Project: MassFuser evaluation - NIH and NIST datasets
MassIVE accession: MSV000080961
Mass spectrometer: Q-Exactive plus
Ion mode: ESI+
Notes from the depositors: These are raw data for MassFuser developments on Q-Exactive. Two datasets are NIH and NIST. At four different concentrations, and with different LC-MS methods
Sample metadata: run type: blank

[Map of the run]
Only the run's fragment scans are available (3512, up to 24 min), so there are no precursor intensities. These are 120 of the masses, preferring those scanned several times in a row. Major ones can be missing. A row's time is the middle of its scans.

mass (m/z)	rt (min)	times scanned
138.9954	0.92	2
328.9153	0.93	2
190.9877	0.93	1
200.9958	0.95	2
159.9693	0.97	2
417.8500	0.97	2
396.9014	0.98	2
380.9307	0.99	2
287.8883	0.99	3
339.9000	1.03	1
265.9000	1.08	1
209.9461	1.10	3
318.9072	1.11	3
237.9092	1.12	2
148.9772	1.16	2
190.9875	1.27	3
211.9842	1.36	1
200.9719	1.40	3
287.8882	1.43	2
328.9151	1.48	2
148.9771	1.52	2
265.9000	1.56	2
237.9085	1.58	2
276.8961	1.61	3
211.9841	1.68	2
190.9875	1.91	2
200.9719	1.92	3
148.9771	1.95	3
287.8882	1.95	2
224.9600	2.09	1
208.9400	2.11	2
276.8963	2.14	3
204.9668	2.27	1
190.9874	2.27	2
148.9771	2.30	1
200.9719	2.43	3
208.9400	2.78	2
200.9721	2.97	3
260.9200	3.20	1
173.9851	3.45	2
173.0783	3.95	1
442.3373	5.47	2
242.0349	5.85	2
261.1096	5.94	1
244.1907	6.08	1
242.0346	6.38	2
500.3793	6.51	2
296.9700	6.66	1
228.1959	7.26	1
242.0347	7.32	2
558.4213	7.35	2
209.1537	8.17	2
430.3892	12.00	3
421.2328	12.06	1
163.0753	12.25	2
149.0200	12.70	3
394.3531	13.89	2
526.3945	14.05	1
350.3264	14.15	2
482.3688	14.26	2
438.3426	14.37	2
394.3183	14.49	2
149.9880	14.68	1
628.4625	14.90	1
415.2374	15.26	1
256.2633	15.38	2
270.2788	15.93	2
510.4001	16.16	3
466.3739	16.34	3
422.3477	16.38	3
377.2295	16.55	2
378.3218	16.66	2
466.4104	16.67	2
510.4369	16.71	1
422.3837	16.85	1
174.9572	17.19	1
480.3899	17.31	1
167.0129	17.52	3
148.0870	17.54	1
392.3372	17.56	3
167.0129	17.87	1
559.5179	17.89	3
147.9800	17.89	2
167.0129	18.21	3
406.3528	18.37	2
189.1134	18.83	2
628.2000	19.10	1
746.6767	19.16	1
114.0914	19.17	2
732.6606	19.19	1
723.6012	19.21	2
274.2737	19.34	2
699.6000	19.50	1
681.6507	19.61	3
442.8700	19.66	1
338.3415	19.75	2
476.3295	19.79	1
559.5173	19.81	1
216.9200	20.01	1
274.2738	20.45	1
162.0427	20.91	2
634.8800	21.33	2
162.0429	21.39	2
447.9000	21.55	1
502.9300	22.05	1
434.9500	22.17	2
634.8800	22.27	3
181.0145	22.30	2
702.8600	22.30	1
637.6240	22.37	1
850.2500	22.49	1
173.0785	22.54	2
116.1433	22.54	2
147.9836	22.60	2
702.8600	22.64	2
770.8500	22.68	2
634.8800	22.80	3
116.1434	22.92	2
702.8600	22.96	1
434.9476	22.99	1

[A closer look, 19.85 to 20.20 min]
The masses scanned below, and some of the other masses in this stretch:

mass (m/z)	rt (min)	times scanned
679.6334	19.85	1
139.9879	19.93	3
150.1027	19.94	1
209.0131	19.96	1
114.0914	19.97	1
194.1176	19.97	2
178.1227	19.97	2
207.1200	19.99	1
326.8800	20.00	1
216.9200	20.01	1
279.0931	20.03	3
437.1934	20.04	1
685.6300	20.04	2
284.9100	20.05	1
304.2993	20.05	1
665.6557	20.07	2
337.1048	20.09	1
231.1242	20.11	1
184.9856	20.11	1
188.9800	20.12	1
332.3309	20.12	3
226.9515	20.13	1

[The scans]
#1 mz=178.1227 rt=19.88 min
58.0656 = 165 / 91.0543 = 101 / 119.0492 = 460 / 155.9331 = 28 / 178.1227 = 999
The ion is C11H16NO+. Estimated probability 1.00.
Possible structures for C11H16NO [M]+ (probability):
- (3-formylphenyl)methyl-trimethylazanium, C[N+](C)(C)Cc1cccc(C=O)c1 (34%)
- (2-formylphenyl)methyl-trimethylazanium, C[N+](C)(C)Cc1ccccc1C=O (27%)
- trimethyl(phenacyl)azanium, C[N+](C)(C)CC(=O)c1ccccc1 (16%)
- (4-formylphenyl)methyl-trimethylazanium, C[N+](C)(C)Cc1ccc(C=O)cc1 (4%)
- other (19%)
Annotated peaks:
- 178.1227 C11H16NO+ (precursor)
- 119.0492 C8H7O+ (C3H9N lost)
- 91.0543 C7H7+ (C4H9NO lost)
- 58.0656 C3H8N+

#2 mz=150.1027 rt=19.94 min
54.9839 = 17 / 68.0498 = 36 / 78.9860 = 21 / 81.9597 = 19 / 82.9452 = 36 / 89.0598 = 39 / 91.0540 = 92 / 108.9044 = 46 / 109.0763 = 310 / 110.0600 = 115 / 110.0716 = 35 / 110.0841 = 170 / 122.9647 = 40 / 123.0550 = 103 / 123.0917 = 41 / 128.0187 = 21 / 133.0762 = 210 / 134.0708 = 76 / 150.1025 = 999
The ion is C8H12N3+. Estimated probability 1.00.
Annotated peaks:
- 150.1025 C8H12N3+ (precursor)
- 134.0708 C7H8N3+ (CH4 lost)
- 133.0762 C8H9N2+ (NH3 lost)
- 123.0917 C7H11N2+ (HCN lost)
- 110.0716 C5H8N3+ (C3H4 lost)
- 109.0763 C6H9N2+ (C2H3N lost)
- 91.0540 C7H7+ (CH5N3 lost)
- 68.0498 C4H6N+ (C4H6N2 lost)

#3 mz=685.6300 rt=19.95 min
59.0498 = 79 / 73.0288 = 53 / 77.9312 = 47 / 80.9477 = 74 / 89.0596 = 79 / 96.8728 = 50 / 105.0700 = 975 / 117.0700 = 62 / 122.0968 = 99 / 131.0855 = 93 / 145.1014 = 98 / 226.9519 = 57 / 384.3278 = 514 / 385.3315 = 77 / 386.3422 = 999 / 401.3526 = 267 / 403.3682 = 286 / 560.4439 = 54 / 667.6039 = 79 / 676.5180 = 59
C44H81N2O3+; most likely C44H80N2O3 as [M+H]+. No structure assigned. Estimated probability 0.82.
Annotated peaks:
- 403.3682 C26H47N2O+
- 401.3526 C26H45N2O+
- 386.3422 C26H44NO+
- 384.3278 C26H42NO+
- 145.1014 C11H13+
- 131.0855 C10H11+
- 122.0968 C8H12N+
- 117.0700 C9H9+
- 105.0700 C8H9+
- 73.0288 C3H5O2+
- 59.0498 C3H7O+

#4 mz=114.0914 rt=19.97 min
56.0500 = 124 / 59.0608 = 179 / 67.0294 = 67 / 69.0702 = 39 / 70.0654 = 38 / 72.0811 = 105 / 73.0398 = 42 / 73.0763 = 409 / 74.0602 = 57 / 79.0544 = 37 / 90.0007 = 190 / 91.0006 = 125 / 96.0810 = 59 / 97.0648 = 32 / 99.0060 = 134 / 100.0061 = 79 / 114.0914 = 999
C6H12NO+; most likely C6H11NO as [M+H]+. No structure assigned.

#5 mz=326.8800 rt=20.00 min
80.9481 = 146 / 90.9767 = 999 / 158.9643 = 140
Likely inorganic or metal-containing ion. Estimated probability 0.80.

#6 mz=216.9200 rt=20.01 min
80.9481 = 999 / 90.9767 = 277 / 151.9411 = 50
Likely inorganic or metal-containing ion. Estimated probability 0.80.

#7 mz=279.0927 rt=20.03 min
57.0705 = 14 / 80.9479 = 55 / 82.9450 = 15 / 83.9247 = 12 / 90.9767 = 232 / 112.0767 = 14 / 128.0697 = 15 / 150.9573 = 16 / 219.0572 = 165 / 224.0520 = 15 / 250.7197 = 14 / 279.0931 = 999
The ion is C18H16OP+.

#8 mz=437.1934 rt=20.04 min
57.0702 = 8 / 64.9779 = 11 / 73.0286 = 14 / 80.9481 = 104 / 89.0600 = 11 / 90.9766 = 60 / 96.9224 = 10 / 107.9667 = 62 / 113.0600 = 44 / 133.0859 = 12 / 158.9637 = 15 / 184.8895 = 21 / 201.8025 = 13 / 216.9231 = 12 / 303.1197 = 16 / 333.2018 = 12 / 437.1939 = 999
Ion formula probably C24H30NaO6+. A better scan would help confirm this.

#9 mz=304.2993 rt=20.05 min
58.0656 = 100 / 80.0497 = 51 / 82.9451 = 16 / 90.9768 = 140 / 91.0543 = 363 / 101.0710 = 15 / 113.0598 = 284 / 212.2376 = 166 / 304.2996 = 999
[M]+ of C21H38N: Benzododecinium, CCCCCCCCCCCC[N+](C)(C)Cc1ccccc1, or an isomer much like it. Estimated probability 0.99.
Annotated peaks:
- 304.2996 C21H38N+ (precursor)
- 212.2376 C14H30N+ (C7H8 lost)
- 91.0543 C7H7+
- 80.0497 C5H6N+
- 58.0656 C3H8N+

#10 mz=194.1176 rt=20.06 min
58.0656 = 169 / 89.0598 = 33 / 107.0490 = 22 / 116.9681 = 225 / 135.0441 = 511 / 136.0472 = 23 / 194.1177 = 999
[M]+ of C11H16NO2; best candidate, uncertain: (4-carboxyphenyl)methyl-trimethylazanium, C[N+](C)(C)Cc1ccc(C(=O)O)cc1. Estimated probability 0.55.
Possible structures for C11H16NO2 [M]+ (probability):
- (4-carboxyphenyl)methyl-trimethylazanium, C[N+](C)(C)Cc1ccc(C(=O)O)cc1 (55%)
- (3-carboxyphenyl)methyl-trimethylazanium, C[N+](C)(C)Cc1cccc(C(=O)O)c1 (6%)
- other (39%)
Annotated peaks:
- 194.1177 C11H16NO2+ (precursor)
- 135.0441 C8H7O2+ (C3H9N lost)
- 107.0490 C7H7O+ (C4H9NO lost)
- 58.0656 C3H8N+

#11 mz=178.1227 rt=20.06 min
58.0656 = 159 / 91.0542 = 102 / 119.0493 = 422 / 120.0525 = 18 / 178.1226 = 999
The ion is C11H16NO+. Estimated probability 1.00.
Possible structures for C11H16NO [M]+ (probability):
- (3-formylphenyl)methyl-trimethylazanium, C[N+](C)(C)Cc1cccc(C=O)c1 (34%)
- (2-formylphenyl)methyl-trimethylazanium, C[N+](C)(C)Cc1ccccc1C=O (27%)
- trimethyl(phenacyl)azanium, C[N+](C)(C)CC(=O)c1ccccc1 (16%)
- (4-formylphenyl)methyl-trimethylazanium, C[N+](C)(C)Cc1ccc(C=O)cc1 (4%)
- other (19%)
Annotated peaks:
- 178.1226 C11H16NO+ (precursor)
- 119.0493 C8H7O+ (C3H9N lost)
- 91.0542 C7H7+ (C4H9NO lost)
- 58.0656 C3H8N+

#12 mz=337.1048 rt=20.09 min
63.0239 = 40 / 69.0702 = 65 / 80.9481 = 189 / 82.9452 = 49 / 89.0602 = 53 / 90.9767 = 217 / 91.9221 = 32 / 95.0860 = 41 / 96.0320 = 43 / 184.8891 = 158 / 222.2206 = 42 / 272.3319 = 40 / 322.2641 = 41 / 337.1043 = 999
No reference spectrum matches. Formula: undetermined.

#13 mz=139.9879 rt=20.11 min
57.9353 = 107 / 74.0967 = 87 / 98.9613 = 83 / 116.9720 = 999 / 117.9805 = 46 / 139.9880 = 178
Probably not a sample metabolite as such: nickel adduct ion, NiC4H6N2+. Estimated probability 0.60.

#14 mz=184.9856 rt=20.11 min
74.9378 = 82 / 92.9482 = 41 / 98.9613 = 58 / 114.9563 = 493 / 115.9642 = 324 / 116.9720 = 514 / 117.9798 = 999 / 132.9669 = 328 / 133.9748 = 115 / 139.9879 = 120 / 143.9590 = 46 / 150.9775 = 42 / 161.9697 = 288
Likely inorganic or metal-containing ion. Estimated probability 0.80.

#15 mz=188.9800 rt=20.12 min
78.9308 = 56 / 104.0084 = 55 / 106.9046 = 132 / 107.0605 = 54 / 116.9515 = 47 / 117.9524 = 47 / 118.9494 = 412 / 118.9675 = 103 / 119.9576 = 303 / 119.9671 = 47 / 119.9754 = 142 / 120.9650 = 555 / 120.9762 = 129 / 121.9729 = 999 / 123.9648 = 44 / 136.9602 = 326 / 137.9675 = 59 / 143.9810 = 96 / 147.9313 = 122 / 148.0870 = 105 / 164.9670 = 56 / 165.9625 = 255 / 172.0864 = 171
Likely inorganic or metal-containing ion. Estimated probability 0.80.

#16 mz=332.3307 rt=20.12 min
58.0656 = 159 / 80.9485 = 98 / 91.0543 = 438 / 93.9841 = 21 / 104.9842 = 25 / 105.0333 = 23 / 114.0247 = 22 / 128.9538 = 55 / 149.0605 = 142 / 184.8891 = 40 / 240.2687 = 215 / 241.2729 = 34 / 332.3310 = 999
[M]+ of C23H42N; probably Benzyl-dimethyl-tetradecylammonium, CCCCCCCCCCCCCC[N+](C)(C)Cc1ccccc1 or a near isomer. Estimated probability 0.85. Likely class: Benzene and substituted derivatives. A better scan would help confirm this.
Annotated peaks:
- 332.3310 C23H42N+ (precursor)
- 240.2687 C16H34N+ (C7H8 lost)
- 91.0543 C7H7+
- 58.0656 C3H8N+

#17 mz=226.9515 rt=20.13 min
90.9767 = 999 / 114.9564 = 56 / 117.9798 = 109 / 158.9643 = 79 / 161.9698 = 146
Likely salt cluster ion. Estimated probability 0.80.

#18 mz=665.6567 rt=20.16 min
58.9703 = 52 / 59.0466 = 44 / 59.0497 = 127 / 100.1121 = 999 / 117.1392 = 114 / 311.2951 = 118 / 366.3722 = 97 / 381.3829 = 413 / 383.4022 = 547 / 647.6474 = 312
Best formula C42H84N2O3 as [M+H]+; not identified further.
Annotated peaks:
- 647.6474 C42H83N2O2+ (H2O lost)
- 383.4022 C24H51N2O+
- 381.3829 C24H49N2O+
- 366.3722 C24H48NO+
- 311.2951 C20H39O2+
- 117.1392 C6H17N2+
- 100.1121 C6H14N+
- 59.0497 C3H7O+

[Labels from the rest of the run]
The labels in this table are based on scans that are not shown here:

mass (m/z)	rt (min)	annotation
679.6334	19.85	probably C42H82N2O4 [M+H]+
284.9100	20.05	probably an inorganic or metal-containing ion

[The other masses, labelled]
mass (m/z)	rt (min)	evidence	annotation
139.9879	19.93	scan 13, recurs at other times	probably a nickel adduct ion (perhaps background, or a peak's tail)
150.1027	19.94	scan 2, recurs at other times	C8H12N3+ (perhaps background, or a peak's tail)
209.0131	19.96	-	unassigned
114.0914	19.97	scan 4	probably C6H11NO [M+H]+
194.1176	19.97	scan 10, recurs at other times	tentatively (4-carboxyphenyl)methyl-trimethylazanium, C11H16NO2 [M]+, usually a lab contaminant (perhaps background, or a peak's tail)
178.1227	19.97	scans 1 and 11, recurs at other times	C11H16NO+ (perhaps background, or a peak's tail)
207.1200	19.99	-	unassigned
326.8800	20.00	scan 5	probably an inorganic or metal-containing ion
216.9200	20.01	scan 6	probably an inorganic or metal-containing ion
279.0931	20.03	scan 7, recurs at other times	probably C18H16OP+ (perhaps background, or a peak's tail)
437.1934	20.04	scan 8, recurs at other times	tentatively C24H30NaO6+ (perhaps background, or a peak's tail)
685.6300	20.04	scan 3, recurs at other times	probably C44H80N2O3 [M+H]+ (perhaps background, or a peak's tail)
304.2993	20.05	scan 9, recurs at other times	Benzododecinium or an isomer, C21H38N [M]+, usually a lab contaminant (perhaps background, or a peak's tail)
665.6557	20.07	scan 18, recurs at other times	probably C42H84N2O3 [M+H]+ (perhaps background, or a peak's tail)
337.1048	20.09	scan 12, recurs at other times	unassigned (perhaps background, or a peak's tail)
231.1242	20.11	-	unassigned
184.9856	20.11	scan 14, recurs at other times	probably an inorganic or metal-containing ion (perhaps background, or a peak's tail)
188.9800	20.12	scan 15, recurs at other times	probably an inorganic or metal-containing ion (perhaps background, or a peak's tail)
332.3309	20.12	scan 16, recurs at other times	likely Benzyl-dimethyl-tetradecylammonium or an isomer, C23H42N [M]+, usually a lab contaminant (perhaps background, or a peak's tail)
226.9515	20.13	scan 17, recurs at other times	probably a salt cluster ion (perhaps background, or a peak's tail)